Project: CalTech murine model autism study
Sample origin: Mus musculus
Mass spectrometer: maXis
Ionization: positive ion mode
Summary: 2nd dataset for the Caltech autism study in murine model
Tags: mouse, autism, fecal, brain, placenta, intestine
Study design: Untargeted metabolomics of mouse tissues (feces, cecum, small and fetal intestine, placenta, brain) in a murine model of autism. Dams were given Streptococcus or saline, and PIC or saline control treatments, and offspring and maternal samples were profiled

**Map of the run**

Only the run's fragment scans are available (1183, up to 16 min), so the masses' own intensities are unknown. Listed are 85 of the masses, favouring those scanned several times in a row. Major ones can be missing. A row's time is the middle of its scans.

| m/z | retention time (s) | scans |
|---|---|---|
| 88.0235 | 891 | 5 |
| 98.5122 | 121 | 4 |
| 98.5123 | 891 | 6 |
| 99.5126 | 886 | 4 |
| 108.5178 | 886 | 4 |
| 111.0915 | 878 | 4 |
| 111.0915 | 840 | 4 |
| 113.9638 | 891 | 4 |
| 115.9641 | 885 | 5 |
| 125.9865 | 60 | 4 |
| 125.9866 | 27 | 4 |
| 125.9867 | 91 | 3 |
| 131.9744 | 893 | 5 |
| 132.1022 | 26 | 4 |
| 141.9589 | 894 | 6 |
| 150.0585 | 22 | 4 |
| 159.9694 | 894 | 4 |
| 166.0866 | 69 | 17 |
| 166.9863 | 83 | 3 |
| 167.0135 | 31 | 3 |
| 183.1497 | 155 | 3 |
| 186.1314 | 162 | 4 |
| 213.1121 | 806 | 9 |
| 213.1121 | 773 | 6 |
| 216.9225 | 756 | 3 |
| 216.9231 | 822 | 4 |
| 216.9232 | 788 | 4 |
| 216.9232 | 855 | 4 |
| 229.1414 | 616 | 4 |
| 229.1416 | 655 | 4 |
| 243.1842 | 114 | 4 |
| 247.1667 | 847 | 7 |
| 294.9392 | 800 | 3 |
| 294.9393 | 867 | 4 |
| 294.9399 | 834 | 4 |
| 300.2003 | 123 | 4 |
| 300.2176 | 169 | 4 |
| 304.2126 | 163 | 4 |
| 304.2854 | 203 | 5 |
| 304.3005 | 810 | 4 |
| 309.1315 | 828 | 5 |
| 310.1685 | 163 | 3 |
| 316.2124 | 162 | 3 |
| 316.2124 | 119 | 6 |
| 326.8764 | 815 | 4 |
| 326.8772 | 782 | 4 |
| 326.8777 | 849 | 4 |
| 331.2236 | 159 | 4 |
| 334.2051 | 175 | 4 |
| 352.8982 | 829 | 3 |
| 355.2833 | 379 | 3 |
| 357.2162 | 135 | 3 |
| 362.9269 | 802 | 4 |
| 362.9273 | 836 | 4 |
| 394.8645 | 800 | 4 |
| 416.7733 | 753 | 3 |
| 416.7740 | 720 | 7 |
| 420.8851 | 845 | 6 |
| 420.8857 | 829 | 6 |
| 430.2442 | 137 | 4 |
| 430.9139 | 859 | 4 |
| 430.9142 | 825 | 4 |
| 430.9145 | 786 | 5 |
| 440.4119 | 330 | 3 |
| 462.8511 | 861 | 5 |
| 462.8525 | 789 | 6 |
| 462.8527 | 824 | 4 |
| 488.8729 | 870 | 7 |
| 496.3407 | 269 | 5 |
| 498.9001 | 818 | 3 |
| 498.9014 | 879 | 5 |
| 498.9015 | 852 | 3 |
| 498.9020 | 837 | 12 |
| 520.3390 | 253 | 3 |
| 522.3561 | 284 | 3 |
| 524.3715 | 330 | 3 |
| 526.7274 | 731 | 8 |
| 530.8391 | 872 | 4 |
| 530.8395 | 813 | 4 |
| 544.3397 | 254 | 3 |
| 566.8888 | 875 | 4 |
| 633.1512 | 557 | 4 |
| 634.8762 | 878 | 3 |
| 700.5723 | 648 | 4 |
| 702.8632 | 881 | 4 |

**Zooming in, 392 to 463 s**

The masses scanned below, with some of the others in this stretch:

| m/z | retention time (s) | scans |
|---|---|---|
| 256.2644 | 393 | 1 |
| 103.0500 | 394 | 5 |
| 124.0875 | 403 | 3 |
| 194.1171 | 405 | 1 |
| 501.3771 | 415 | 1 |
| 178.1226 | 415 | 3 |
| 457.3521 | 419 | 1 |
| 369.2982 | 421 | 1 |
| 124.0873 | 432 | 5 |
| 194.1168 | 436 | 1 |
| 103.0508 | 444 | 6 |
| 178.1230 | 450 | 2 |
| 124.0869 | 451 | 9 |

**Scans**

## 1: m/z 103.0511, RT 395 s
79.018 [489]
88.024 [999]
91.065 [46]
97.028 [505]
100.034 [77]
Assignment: Tentative composition C3H7N2O2+. Much of the strong signal is not assigned to this ion.

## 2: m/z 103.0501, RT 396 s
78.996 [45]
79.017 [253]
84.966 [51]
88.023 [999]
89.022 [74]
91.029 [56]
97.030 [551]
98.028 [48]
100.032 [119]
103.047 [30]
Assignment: Tentative composition C3H7N2O2+. A better scan would help confirm this. Much of the strong signal is not assigned to this ion.

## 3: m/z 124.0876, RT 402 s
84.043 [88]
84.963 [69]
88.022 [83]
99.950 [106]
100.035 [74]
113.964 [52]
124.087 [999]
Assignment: Tentative composition C6H10N3+. A better scan would help confirm this.

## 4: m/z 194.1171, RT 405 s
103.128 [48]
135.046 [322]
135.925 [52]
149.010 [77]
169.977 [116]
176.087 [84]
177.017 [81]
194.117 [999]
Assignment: Tentative composition C11H16NO2+.

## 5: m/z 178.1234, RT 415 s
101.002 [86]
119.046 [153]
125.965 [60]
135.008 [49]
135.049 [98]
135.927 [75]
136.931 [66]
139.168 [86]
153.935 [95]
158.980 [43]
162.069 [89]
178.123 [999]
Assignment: Composition C11H16NO+; not identified further. A better scan would help confirm this.

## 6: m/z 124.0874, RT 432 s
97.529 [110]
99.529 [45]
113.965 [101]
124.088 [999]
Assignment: Tentative composition C6H10N3+. A better scan would help confirm this.

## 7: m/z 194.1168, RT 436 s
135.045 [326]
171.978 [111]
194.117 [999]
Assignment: Tentative composition C11H16NO2+. A better scan would help confirm this.

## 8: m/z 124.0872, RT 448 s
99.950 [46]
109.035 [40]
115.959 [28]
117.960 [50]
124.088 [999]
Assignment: Tentative composition C6H10N3+.

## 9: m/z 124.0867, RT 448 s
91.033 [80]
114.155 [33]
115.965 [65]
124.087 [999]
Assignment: Likely formula C6H9N3 ([M+H]+, ion C6H10N3+).

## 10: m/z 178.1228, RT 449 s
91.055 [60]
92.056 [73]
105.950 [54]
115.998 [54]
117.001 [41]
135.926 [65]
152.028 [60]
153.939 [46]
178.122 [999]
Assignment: Tentative composition C11H16NO+.

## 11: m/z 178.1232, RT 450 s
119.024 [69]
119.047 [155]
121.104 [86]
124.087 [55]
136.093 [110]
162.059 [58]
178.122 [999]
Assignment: Tentative composition C11H16NO+. A better scan would help confirm this.

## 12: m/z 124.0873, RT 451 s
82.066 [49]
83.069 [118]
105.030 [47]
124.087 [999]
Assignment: Tentative composition C6H10N3+.

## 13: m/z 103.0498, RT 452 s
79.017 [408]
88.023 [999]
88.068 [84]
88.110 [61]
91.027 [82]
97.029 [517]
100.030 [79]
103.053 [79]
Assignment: Tentative composition C3H7N2O2+. A better scan would help confirm this. Much of the strong signal is not assigned to this ion.

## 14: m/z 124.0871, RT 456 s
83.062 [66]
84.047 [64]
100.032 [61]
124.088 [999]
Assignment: Tentative composition C6H10N3+.

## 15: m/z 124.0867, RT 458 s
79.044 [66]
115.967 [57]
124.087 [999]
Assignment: Tentative composition C6H10N3+. A better scan would help confirm this.

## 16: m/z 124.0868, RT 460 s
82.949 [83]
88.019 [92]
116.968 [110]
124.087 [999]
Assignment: Tentative composition C6H10N3+.

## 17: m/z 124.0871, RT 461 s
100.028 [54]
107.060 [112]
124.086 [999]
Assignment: Losses from the precursor: NH3 to 107.060. Likely formula C6H9N3 ([M+H]+, ion C6H10N3+). A better scan would help confirm this.
Possible structures for C6H9N3 [M+H]+ (probability):
- 2-amino-4,6-dimethylpyrimidine, Cc1cc(C)nc(N)n1: 0.45
- 2,5-dimethylpyrimidin-4-amine, Cc1ncc(C)c(N)n1: 0.04
- other: 0.51

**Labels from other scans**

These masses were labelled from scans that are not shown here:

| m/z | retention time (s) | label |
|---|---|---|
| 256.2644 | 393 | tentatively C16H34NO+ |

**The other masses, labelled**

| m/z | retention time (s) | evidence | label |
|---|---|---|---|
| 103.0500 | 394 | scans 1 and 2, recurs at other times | tentatively C3H7N2O2+ (the spectrum may be mixed) (perhaps background, or a peak's tail) |
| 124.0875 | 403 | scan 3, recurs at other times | tentatively C6H10N3+ (perhaps background, or a peak's tail) |
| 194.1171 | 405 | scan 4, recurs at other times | tentatively C11H16NO2+ (perhaps background, or a peak's tail) |
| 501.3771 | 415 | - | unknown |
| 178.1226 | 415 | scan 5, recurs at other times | probably C11H16NO+ (perhaps background, or a peak's tail) |
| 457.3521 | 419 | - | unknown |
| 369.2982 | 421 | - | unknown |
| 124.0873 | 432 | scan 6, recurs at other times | tentatively C6H10N3+ (perhaps background, or a peak's tail) |
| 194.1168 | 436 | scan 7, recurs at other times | tentatively C11H16NO2+ (perhaps background, or a peak's tail) |
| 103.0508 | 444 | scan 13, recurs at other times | tentatively C3H7N2O2+ (the spectrum may be mixed) (perhaps background, or a peak's tail) |
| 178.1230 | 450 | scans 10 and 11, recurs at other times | tentatively C11H16NO+ (perhaps background, or a peak's tail) |
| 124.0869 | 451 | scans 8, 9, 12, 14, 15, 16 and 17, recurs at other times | probably C6H9N3 [M+H]+ (perhaps background, or a peak's tail) |